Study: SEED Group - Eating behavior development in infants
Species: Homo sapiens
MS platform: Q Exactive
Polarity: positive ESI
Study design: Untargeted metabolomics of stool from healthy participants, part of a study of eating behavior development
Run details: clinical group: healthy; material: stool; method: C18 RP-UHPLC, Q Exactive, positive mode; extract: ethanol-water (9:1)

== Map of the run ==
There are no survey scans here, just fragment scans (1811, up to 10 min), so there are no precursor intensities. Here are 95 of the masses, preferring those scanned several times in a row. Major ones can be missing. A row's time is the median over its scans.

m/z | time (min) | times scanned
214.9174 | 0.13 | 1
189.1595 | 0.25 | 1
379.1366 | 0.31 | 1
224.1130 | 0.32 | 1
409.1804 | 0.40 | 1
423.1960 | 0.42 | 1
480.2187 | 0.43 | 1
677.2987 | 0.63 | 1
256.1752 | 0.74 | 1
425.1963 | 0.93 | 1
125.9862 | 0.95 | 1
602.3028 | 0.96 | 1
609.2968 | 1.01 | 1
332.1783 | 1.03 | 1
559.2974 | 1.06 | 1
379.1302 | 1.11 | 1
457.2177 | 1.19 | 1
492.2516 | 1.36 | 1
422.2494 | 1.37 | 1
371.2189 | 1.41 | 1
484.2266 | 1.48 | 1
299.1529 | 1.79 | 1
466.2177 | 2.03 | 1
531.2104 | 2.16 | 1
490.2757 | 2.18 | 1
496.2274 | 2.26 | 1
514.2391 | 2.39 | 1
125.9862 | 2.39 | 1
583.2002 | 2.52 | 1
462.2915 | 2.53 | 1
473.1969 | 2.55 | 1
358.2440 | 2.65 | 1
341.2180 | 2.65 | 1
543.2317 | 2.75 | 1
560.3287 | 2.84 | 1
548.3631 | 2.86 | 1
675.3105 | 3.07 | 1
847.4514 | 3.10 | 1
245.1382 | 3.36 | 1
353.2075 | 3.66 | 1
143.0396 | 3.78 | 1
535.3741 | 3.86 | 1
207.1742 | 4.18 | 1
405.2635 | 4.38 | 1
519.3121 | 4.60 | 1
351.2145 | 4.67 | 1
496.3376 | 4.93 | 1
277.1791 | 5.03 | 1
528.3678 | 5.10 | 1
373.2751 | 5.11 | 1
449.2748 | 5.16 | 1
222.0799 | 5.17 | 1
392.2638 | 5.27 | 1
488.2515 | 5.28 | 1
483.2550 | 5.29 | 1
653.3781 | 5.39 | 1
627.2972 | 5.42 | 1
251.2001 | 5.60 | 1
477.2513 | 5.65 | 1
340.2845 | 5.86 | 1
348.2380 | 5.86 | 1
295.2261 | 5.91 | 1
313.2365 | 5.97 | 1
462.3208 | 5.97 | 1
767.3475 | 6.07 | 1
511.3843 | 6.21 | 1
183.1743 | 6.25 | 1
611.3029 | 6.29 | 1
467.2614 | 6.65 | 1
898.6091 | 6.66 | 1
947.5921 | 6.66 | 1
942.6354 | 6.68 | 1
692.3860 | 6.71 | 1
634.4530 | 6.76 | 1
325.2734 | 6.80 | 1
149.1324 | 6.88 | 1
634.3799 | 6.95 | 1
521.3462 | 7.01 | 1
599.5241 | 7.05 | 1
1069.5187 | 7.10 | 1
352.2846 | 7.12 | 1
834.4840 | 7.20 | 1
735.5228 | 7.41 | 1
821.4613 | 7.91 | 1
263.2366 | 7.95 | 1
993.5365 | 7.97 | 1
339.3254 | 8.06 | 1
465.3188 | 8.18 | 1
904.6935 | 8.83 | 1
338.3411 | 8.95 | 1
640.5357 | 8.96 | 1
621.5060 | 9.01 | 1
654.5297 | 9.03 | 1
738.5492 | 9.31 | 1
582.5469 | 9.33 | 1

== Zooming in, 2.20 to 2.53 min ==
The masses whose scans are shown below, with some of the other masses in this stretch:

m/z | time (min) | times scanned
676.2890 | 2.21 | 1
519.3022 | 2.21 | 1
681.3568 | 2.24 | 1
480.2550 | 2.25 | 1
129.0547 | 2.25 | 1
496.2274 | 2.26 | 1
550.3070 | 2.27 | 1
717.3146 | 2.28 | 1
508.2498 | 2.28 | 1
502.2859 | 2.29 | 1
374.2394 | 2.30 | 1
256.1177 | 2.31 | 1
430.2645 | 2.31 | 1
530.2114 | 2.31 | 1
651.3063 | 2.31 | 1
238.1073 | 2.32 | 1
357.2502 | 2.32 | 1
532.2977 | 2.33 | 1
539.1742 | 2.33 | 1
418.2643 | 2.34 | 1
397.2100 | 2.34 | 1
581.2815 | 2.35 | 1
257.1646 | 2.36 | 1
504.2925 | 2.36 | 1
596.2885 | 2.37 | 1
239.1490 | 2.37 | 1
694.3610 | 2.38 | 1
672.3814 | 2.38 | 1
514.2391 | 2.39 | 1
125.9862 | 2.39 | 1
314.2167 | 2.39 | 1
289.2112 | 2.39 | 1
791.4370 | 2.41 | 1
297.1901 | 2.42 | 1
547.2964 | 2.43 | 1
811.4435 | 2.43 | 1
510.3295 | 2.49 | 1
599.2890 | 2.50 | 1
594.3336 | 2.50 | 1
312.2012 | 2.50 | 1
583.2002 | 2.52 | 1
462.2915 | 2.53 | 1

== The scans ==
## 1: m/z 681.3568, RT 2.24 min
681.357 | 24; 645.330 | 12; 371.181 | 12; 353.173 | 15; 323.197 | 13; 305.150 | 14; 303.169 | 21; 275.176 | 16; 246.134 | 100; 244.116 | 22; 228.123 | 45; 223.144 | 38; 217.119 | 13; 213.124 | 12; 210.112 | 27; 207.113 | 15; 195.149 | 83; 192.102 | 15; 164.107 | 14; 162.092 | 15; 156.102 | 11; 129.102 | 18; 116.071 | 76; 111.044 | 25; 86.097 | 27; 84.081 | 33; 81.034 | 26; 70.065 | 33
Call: Fragments with one fitting formula: 164.107 C10H14NO+, 156.102 C8H14NO2+, 129.102 C6H13N2O+, 116.071 C5H10NO2+, 111.044 C6H7O2+, 86.097 C5H12N+, 84.081 C5H10N+, 81.034 C5H5O+, 70.065 C4H8N+. Commonly read as 86.097 (leucine or isoleucine immonium), 84.081 (lysine or pipecolate immonium), 70.065 (proline immonium), though other structures fit.

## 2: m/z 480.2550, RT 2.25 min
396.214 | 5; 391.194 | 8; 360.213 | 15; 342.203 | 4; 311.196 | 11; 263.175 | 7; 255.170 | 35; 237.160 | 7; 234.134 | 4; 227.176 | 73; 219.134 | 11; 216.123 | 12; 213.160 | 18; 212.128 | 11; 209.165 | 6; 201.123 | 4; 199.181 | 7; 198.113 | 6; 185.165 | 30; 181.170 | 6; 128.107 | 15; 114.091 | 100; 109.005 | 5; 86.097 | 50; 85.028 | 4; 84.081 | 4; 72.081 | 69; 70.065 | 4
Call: C20H38N3O10+; most likely C20H37N3O10 as [M+H]+. No structure assigned. Confidence 0.93.
Peak assignments:
- 72.081 = C4H10N+
- 86.097 = C5H12N+
- 114.091 = C6H12NO+
- 128.107 = C7H14NO+
- 181.170 = C11H21N2+
- 185.165 = C10H21N2O+
- 198.113 = C10H16NO3+
- 199.181 = C11H23N2O+
- 209.165 = C12H21N2O+
- 212.128 = C11H18NO3+
- 213.160 = C11H21N2O2+
- 216.123 = C10H18NO4+
- 219.134 = C9H19N2O4+
- 227.176 = C12H23N2O2+
- 237.160 = C13H21N2O2+
- 255.170 = C13H23N2O3+
- 263.175 = C15H23N2O2+
- 311.196 = C16H27N2O4+
- 360.213 = C16H30N3O6+
- 396.214 = C19H30N3O6+

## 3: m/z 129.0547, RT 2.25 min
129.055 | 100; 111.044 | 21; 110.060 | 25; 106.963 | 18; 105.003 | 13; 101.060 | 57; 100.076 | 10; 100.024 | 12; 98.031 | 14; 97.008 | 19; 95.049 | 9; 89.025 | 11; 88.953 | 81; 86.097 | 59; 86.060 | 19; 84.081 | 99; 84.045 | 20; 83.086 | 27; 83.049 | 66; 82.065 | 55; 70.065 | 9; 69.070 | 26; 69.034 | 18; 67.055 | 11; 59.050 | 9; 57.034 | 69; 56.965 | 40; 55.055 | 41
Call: Mass differences fit H2O to 111.044, CO to 101.060, CH2O2 to 83.049, C2H2O3 to 55.055. Fragments with one fitting formula: 111.044 C6H7O2+, 101.060 C5H9O2+, 95.049 C6H7O+, 84.045 C4H6NO+, 83.049 C5H7O+, 69.070 C5H9+, 69.034 C4H5O+, 67.055 C5H7+, 59.050 C3H7O+, 57.034 C3H5O+, 55.055 C4H7+. Commonly read as 84.045 (glutamate or glutamine fragment), though other structures fit.

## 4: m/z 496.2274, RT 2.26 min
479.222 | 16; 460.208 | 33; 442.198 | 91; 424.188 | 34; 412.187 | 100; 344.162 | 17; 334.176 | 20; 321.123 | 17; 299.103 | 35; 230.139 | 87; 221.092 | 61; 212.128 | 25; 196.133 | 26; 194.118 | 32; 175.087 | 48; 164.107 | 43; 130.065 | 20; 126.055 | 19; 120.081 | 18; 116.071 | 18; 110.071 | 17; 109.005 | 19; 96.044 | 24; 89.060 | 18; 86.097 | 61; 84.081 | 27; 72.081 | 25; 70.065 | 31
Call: C23H34N3O9+; most likely C23H33N3O9 as [M+H]+. No structure assigned. Confidence 0.79.
Possible structures for C23H33N3O9 [M+H]+ (probability):
- CC(C)CC(NCC(=O)C(O)C(O)C(O)CO)C(=O)NC(Cc1c[nH]c2ccc(O)cc12)C(=O)O (in silico) 0.08
- CCC(C)C(NCC(=O)C(O)C(O)C(O)CO)C(=O)NC(Cc1c[nH]c2ccc(O)cc12)C(=O)O (in silico) 0.07
- not listed 0.85
Peak assignments:
- 70.065 = C4H8N+
- 72.081 = C4H10N+
- 84.081 = C5H10N+
- 86.097 = C5H12N+
- 89.060 = C4H9O2+
- 96.044 = C5H6NO+
- 110.071 = C5H8N3+
- 116.071 = C5H10NO2+
- 120.081 = C8H10N+
- 126.055 = C6H8NO2+
- 130.065 = C9H8N+
- 164.107 = C10H14NO+
- 175.087 = C10H11N2O+
- 194.118 = C11H16NO2+
- 196.133 = C11H18NO2+
- 212.128 = C11H18NO3+
- 221.092 = C11H13N2O3+
- 230.139 = C11H20NO4+
- 334.176 = C17H24N3O4+
- 412.187 = C22H26N3O5+
- 424.188 = C23H26N3O5+
- 442.198 = C23H28N3O6+
- 460.208 = C23H30N3O7+

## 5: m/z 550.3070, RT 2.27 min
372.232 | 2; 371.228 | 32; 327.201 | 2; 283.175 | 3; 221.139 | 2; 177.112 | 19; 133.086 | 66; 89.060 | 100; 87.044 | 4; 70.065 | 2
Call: C22H48NO14+; most likely C22H44O14 as [M+NH4]+. No structure assigned. Confidence 0.99. Class: Organooxygen compounds.
Possible structures for C22H44O14 [M+NH4]+ (probability):
- OCCOCCOCCOCCOCCOCCOCCOCCOC1OC(CO)C(O)C(O)C1O (in silico) 0.20
- not listed 0.80
Peak assignments:
- 89.060 = C4H9O2+
- 133.086 = C6H13O3+
- 177.112 = C8H17O4+
- 371.228 = C16H35O9+

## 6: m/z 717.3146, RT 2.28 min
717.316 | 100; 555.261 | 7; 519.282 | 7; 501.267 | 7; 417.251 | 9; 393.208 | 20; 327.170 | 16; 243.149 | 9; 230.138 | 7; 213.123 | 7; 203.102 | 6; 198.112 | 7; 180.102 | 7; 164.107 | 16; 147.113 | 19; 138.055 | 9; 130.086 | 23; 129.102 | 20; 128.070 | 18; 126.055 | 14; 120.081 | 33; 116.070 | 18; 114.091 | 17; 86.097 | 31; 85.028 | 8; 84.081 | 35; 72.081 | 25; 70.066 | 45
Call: Mass differences fit C6H10O5 to 555.261, C12H20O10 to 393.208. Fragments with one fitting formula: 147.113 C6H15N2O2+, 138.055 C7H8NO2+, 130.086 C6H12NO2+, 129.102 C6H13N2O+, 126.055 C6H8NO2+, 120.081 C8H10N+, 116.070 C5H10NO2+, 114.091 C6H12NO+, 86.097 C5H12N+, 85.028 C4H5O2+, 84.081 C5H10N+, 72.081 C4H10N+, 70.066 C4H8N+. Commonly read as 120.081 (phenylalanine immonium), 86.097 (leucine or isoleucine immonium), 84.081 (lysine or pipecolate immonium), though other structures fit.

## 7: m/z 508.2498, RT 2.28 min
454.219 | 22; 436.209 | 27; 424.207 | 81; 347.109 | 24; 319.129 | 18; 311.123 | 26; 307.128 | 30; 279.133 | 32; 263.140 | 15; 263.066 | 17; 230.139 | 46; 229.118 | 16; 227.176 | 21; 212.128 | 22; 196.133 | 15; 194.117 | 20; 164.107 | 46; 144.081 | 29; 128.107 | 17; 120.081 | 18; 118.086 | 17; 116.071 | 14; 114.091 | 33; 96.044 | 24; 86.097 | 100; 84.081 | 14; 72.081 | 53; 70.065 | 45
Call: C21H38N3O11+; most likely C21H37N3O11 as [M+H]+. No structure assigned. A better scan would help confirm this. Confidence 0.83.
Peak assignments:
- 70.065 = C4H8N+
- 72.081 = C4H10N+
- 84.081 = C5H10N+
- 86.097 = C5H12N+
- 96.044 = C5H6NO+
- 114.091 = C6H12NO+
- 116.071 = C5H10NO2+
- 118.086 = C5H12NO2+
- 120.081 = C8H10N+
- 128.107 = C7H14NO+
- 144.081 = C10H10N+
- 164.107 = C10H14NO+
- 194.117 = C11H16NO2+
- 196.133 = C11H18NO2+
- 212.128 = C11H18NO3+
- 227.176 = C12H23N2O2+
- 229.118 = C10H17N2O4+
- 230.139 = C11H20NO4+
- 263.066 = C12H11N2O5+
- 263.140 = C14H19N2O3+
- 279.133 = C14H19N2O4+
- 347.109 = C13H19N2O9+
- 424.207 = C20H30N3O7+
- 436.209 = C21H30N3O7+
- 454.219 = C21H32N3O8+

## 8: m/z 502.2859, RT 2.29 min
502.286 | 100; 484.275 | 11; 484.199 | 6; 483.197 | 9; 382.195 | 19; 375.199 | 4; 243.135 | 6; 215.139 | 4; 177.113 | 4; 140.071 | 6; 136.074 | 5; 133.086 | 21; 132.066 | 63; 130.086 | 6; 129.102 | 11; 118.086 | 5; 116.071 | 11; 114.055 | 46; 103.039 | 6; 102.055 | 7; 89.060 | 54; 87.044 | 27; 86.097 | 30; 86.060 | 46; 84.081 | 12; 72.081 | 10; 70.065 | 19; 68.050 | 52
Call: Tentative composition C21H44NO12+. Confidence 0.70.
Peak assignments:
- 68.050 = C4H6N+
- 70.065 = C4H8N+
- 72.081 = C4H10N+
- 84.081 = C5H10N+
- 86.060 = C4H8NO+
- 86.097 = C5H12N+
- 87.044 = C4H7O2+
- 89.060 = C4H9O2+
- 102.055 = C4H8NO2+
- 103.039 = C4H7O3+
- 114.055 = C5H8NO2+
- 116.071 = C5H10NO2+
- 118.086 = C5H12NO2+
- 130.086 = C6H12NO2+
- 132.066 = C5H10NO3+
- 133.086 = C6H13O3+
- 140.071 = C7H10NO2+
- 177.113 = C8H17O4+
- 484.275 = C21H42NO11+
- 502.286 = C21H44NO12+ (precursor)

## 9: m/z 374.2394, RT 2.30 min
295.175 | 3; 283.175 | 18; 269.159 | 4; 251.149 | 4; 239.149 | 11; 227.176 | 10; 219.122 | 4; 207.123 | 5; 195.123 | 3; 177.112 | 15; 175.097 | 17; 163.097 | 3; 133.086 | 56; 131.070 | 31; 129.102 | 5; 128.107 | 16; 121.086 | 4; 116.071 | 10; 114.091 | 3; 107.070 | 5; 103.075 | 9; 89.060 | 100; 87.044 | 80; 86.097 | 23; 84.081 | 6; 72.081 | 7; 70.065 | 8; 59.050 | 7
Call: Ion formula C15H36NO9+; adduct and structure open. Confidence 0.94.
Peak assignments:
- 59.050 = C3H7O+
- 87.044 = C4H7O2+
- 89.060 = C4H9O2+
- 103.075 = C5H11O2+
- 107.070 = C4H11O3+
- 131.070 = C6H11O3+
- 133.086 = C6H13O3+
- 175.097 = C8H15O4+
- 177.112 = C8H17O4+
- 239.149 = C10H23O6+
- 283.175 = C12H27O7+

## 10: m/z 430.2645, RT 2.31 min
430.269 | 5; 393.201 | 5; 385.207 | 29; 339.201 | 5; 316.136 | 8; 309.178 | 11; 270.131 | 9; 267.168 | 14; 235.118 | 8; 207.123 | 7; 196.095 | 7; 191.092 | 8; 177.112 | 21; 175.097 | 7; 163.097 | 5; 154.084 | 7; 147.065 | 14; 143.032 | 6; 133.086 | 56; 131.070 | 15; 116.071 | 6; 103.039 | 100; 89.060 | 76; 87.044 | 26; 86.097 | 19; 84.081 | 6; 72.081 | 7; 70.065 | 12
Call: C18H40NO10+; most likely C18H36O10 as [M+NH4]+. No structure assigned. Confidence 0.91.
Possible structures for C18H36O10 [M+NH4]+ (probability):
- CCOC(=O)COCCOCCOCCOCCOCCOCCOCCO 0.35
- COC(=O)CCOCCOCCOCCOCCOCCOCCOCCO 0.13
- not listed 0.52
Peak assignments:
- 87.044 = C4H7O2+
- 89.060 = C4H9O2+
- 103.039 = C4H7O3+
- 131.070 = C6H11O3+
- 133.086 = C6H13O3+
- 147.065 = C6H11O4+
- 163.097 = C7H15O4+
- 175.097 = C8H15O4+
- 177.112 = C8H17O4+
- 191.092 = C8H15O5+
- 207.123 = C9H19O5+
- 235.118 = C10H19O6+
- 339.201 = C15H31O8+
- 385.207 = C16H33O10+
- 430.269 = C18H40NO10+ (precursor)

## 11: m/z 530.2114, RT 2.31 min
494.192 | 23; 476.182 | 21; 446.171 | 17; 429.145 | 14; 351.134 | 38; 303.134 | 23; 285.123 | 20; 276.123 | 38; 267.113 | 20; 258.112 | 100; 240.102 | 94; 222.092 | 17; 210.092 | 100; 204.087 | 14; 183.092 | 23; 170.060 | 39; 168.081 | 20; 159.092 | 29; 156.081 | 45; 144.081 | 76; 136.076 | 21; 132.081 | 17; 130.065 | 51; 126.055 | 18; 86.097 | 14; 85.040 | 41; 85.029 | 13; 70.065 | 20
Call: C26H32N3O9+; most likely C26H31N3O9 as [M+H]+. No structure assigned. Confidence 0.82.
Possible structures for C26H31N3O9 [M+H]+ (probability):
- NC(Cc1cn(C2OC(CO)C(O)C(O)C2O)c2ccccc12)C(=O)NC(Cc1ccc(O)cc1)C(=O)O (in silico) 0.06
- NC(Cc1c(C2OC(CO)C(O)C(O)C2O)[nH]c2ccccc12)C(=O)NC(Cc1ccc(O)cc1)C(=O)O (in silico) 0.05
- not listed 0.89
Peak assignments:
- 70.065 = C4H8N+
- 85.029 = C4H5O2+
- 85.040 = C3H5N2O+
- 86.097 = C5H12N+
- 126.055 = C6H8NO2+
- 130.065 = C9H8N+
- 132.081 = C9H10N+
- 136.076 = C8H10NO+
- 144.081 = C10H10N+
- 156.081 = C11H10N+
- 159.092 = C10H11N2+
- 168.081 = C12H10N+
- 170.060 = C11H8NO+
- 183.092 = C12H11N2+
- 204.087 = C8H14NO5+
- 210.092 = C14H12NO+
- 222.092 = C15H12NO+
- 240.102 = C15H14NO2+
- 258.112 = C15H16NO3+
- 267.113 = C16H15N2O2+
- 276.123 = C15H18NO4+
- 285.123 = C16H17N2O3+
- 303.134 = C16H19N2O4+
- 351.134 = C20H19N2O4+
- 429.145 = C25H21N2O5+
- 446.171 = C25H24N3O5+
- 476.182 = C26H26N3O6+
- 494.192 = C26H28N3O7+

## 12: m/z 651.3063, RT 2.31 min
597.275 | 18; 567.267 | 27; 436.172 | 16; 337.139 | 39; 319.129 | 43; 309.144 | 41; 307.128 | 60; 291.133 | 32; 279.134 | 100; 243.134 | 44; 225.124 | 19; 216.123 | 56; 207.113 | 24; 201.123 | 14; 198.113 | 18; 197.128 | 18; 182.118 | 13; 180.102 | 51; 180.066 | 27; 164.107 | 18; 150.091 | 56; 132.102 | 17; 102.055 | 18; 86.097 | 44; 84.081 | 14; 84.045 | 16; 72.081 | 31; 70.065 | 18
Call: Ranked ion formulas (unconfirmed): C39H43N2O7+ 0.18. Mass differences fit 3 H2O to 597.275. Fragments with one fitting formula: 164.107 C10H14NO+, 150.091 C9H12NO+, 132.102 C6H14NO2+, 102.055 C4H8NO2+, 86.097 C5H12N+, 84.081 C5H10N+, 84.045 C4H6NO+, 72.081 C4H10N+, 70.065 C4H8N+. Commonly read as 86.097 (leucine or isoleucine immonium), 84.045 (glutamate or glutamine fragment), 70.065 (proline immonium), though other structures fit.

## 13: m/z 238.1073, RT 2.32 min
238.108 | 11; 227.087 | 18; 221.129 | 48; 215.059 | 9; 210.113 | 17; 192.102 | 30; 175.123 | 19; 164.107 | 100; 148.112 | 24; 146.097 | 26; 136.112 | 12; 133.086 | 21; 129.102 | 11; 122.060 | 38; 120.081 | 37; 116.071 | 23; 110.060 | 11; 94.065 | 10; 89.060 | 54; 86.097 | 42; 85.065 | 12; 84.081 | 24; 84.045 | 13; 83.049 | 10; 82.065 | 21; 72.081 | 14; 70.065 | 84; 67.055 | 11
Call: C12H16NO4+; most likely C12H15NO4 as [M+H]+. No structure assigned. Confidence 0.82. Class: Carboxylic acids and derivatives.
Possible structures for C12H15NO4 [M+H]+ (probability):
- CC1OC(=O)C(n2c(C=O)ccc2CO)C1C 0.24
- CC1OC(=O)Cn2c(C=O)ccc2C(O)C1C 0.17
- 2-(N-formyl-4-hydroxyanilino)-3-methylbutanoic acid, CC(C)C(C(=O)O)N(C=O)c1ccc(O)cc1 0.06
- CC(C)C(C(=O)O)N(C=O)C=Cc1ccco1 (in silico) 0.04
- not listed 0.49
Peak assignments:
- 67.055 = C5H7+
- 70.065 = C4H8N+
- 72.081 = C4H10N+
- 82.065 = C5H8N+
- 83.049 = C5H7O+
- 84.045 = C4H6NO+
- 84.081 = C5H10N+
- 85.065 = C5H9O+
- 86.097 = C5H12N+
- 89.060 = C4H9O2+
- 94.065 = C6H8N+
- 110.060 = C6H8NO+
- 116.071 = C5H10NO2+
- 120.081 = C8H10N+
- 122.060 = C7H8NO+
- 133.086 = C6H13O3+
- 136.112 = C9H14N+
- 146.097 = C10H12N+
- 148.112 = C10H14N+
- 164.107 = C10H14NO+
- 192.102 = C11H14NO2+
- 210.113 = C11H16NO3+
- 238.108 = C12H16NO4+ (precursor)

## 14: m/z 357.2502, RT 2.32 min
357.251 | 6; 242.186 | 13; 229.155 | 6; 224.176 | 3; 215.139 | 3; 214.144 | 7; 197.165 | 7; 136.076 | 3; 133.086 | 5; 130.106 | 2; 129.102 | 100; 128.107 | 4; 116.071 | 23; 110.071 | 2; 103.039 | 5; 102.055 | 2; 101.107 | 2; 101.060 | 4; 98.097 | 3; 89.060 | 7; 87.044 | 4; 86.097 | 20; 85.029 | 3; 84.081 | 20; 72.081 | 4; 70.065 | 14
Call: [M+H]+ of C17H32N4O4; a weak lead is Lys-Leu-Pro, CC(C)CC(NC(=O)C(N)CCCCN)C(=O)N1CCCC1C(=O)O or something close to it. Confidence 0.51. Class: Carboxylic acids and derivatives.
Possible structures for C17H32N4O4 [M+H]+ (probability):
- Lys-Leu-Pro, CC(C)CC(NC(=O)C(N)CCCCN)C(=O)N1CCCC1C(=O)O 0.11
- Lys-Ile-Pro, CCC(C)C(NC(=O)C(N)CCCCN)C(=O)N1CCCC1C(=O)O 0.11
- not listed 0.78
Peak assignments:
- 70.065 = C4H8N+
- 84.081 = C5H10N+
- 86.097 = C5H12N+
- 87.044 = C4H7O2+
- 103.039 = C4H7O3+
- 116.071 = C5H10NO2+
- 129.102 = C6H13N2O+
- 197.165 = C11H21N2O+
- 214.144 = C11H20NO3+
- 229.155 = C11H21N2O3+
- 242.186 = C12H24N3O2+
- 357.251 = C17H33N4O4+ (precursor)

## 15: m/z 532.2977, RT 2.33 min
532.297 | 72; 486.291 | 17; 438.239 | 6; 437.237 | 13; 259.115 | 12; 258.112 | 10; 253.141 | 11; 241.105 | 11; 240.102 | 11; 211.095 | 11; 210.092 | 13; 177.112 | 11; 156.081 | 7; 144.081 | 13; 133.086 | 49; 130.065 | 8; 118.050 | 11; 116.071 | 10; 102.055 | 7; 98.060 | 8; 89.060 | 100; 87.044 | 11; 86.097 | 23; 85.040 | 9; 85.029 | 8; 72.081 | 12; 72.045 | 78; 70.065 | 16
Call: Tentative composition C22H46NO13+. This ion alone may not settle the call. Confidence 0.57.
Peak assignments:
- 70.065 = C4H8N+
- 72.045 = C3H6NO+
- 72.081 = C4H10N+
- 85.029 = C4H5O2+
- 86.097 = C5H12N+
- 87.044 = C4H7O2+
- 89.060 = C4H9O2+
- 98.060 = C5H8NO+
- 102.055 = C4H8NO2+
- 116.071 = C5H10NO2+
- 118.050 = C4H8NO3+
- 130.065 = C9H8N+
- 133.086 = C6H13O3+
- 144.081 = C10H10N+
- 156.081 = C11H10N+
- 177.112 = C8H17O4+
- 210.092 = C14H12NO+
- 240.102 = C15H14NO2+
- 258.112 = C15H16NO3+
- 437.237 = C20H37O10+
- 486.291 = C21H44NO11+
- 532.297 = C22H46NO13+ (precursor)

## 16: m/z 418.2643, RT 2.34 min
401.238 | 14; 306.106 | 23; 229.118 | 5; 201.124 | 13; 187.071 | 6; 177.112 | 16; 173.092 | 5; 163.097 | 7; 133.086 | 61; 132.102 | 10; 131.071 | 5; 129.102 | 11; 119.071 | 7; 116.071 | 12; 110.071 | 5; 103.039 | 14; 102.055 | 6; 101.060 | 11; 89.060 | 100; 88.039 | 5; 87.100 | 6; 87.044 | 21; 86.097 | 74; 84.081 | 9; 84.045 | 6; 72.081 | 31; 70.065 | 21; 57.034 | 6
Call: Ion formula C17H40NO10+; adduct and structure open. Confidence 0.99.
Peak assignments:
- 57.034 = C3H5O+
- 87.044 = C4H7O2+
- 89.060 = C4H9O2+
- 101.060 = C5H9O2+
- 103.039 = C4H7O3+
- 119.071 = C5H11O3+
- 131.071 = C6H11O3+
- 133.086 = C6H13O3+
- 163.097 = C7H15O4+
- 177.112 = C8H17O4+
- 401.238 = C17H37O10+

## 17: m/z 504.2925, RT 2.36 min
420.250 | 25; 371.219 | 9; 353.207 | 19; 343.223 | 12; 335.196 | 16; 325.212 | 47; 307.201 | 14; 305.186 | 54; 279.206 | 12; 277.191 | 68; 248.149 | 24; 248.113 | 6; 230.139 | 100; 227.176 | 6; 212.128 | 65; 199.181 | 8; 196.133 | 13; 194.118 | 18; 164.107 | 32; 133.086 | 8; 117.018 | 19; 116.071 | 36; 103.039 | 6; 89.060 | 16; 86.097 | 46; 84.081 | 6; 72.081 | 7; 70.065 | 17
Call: C23H42N3O9+; most likely C23H41N3O9 as [M+H]+. No structure assigned. Confidence 0.98. Class: Carboxylic acids and derivatives.
Peak assignments:
- 70.065 = C4H8N+
- 72.081 = C4H10N+
- 84.081 = C5H10N+
- 86.097 = C5H12N+
- 89.060 = C4H9O2+
- 103.039 = C4H7O3+
- 116.071 = C5H10NO2+
- 117.018 = C4H5O4+
- 133.086 = C6H13O3+
- 164.107 = C10H14NO+
- 194.118 = C11H16NO2+
- 196.133 = C11H18NO2+
- 199.181 = C11H23N2O+
- 212.128 = C11H18NO3+
- 227.176 = C12H23N2O2+
- 230.139 = C11H20NO4+
- 248.113 = C10H18NO6+
- 248.149 = C11H22NO5+
- 277.191 = C16H25N2O2+
- 279.206 = C16H27N2O2+
- 307.201 = C17H27N2O3+
- 325.212 = C17H29N2O4+
- 343.223 = C17H31N2O5+
- 353.207 = C18H29N2O5+
- 371.219 = C18H31N2O6+
- 420.250 = C22H34N3O5+

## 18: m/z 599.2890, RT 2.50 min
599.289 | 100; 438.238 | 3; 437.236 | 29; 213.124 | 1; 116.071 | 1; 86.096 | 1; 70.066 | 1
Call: C24H48NaO15+; most likely C24H48O15 as [M+Na]+. No structure assigned. This ion alone may not settle the call. Confidence 0.92.
Peak assignments:
- 437.236 = C18H38NaO10+
- 599.289 = C24H48NaO15+ (precursor)

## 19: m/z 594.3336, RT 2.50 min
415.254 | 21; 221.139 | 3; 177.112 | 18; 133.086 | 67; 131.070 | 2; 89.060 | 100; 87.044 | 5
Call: Comes out with scan 18, and together they fit one molecule, C24H48O15, as [M+Na]+ there and [M+NH4]+ here. The ion is then C24H52NO15+.
Possible structures for C24H48O15 [M+NH4]+ (probability):
- OCCOCCOCCOCCOCCOCCOCCOCCOCCOC1OC(CO)C(O)C(O)C1O (in silico) 0.21
- not listed 0.79
Peak assignments:
- 87.044 = C4H7O2+
- 89.060 = C4H9O2+
- 133.086 = C6H13O3+
- 177.112 = C8H17O4+
- 415.254 = C18H39O10+

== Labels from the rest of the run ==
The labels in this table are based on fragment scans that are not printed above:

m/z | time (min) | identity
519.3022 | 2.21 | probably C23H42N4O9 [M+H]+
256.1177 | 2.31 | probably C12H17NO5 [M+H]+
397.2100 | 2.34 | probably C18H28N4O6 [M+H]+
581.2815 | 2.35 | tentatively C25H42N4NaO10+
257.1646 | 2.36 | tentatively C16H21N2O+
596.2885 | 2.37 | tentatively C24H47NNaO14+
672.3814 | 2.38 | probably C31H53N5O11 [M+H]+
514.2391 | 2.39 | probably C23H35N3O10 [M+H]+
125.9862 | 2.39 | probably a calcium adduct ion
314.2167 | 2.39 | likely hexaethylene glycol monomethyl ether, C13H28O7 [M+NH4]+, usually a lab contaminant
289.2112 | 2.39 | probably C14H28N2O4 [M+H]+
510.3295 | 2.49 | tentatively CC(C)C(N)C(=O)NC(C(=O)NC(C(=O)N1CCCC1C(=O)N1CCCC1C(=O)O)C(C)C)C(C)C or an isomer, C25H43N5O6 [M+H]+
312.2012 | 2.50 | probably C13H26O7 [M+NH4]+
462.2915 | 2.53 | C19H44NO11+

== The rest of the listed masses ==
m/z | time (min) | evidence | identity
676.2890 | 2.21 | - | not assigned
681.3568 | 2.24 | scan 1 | not assigned
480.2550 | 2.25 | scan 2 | probably C20H37N3O10 [M+H]+
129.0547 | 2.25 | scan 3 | not assigned
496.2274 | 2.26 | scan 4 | probably C23H33N3O9 [M+H]+
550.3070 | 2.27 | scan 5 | probably C22H44O14 [M+NH4]+, in a PEG-type series, so probably a contaminant
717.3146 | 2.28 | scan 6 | not assigned
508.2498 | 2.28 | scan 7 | probably C21H37N3O11 [M+H]+
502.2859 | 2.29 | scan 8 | tentatively C21H44NO12+
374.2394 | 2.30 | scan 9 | C15H36NO9+
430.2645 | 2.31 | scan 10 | probably C18H36O10 [M+NH4]+
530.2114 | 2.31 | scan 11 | probably C26H31N3O9 [M+H]+
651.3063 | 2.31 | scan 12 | not assigned
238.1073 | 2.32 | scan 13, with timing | probably [M+H-H2O]+ of the molecule that gives 256.1177 (C12H17NO5)
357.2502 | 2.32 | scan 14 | tentatively Lys-Leu-Pro or an isomer, C17H32N4O4 [M+H]+
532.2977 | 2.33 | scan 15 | tentatively C22H46NO13+
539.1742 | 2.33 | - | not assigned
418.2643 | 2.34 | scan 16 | C17H40NO10+
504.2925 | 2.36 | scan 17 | probably C23H41N3O9 [M+H]+
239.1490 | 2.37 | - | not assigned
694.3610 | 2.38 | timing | probably [M+Na]+ of the molecule that gives 672.3814 (C31H53N5O11)
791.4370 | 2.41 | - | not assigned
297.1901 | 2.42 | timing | probably [M+H]+ of the molecule that gives 314.2167 (likely hexaethylene glycol monomethyl ether), usually a lab contaminant
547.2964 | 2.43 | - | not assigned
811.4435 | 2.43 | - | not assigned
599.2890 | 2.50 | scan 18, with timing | probably [M+Na]+ of the molecule that gives 594.3336 (C24H48O15), in a PEG-type series, so probably a contaminant
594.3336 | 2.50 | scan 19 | probably C24H48O15 [M+NH4]+, in a PEG-type series, so probably a contaminant
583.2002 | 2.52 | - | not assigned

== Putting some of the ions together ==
- At 2.31 min, 2 masses probably come from one molecule, C12H17NO5: 256.1177 [M+H]+ and 238.1073 [M+H-H2O]+.
- At 2.38 min, 2 masses probably come from one molecule, C31H53N5O11: 672.3814 [M+H]+ and 694.3610 [M+Na]+.
- At 2.39 min, 2 masses probably come from one molecule, likely hexaethylene glycol monomethyl ether (C13H28O7), usually a lab contaminant: 314.2167 [M+NH4]+ and 297.1901 [M+H]+.
- At 2.50 min, 2 masses probably come from one molecule, C24H48O15, in a PEG-type series, so probably a contaminant: 594.3336 [M+NH4]+ and 599.2890 [M+Na]+.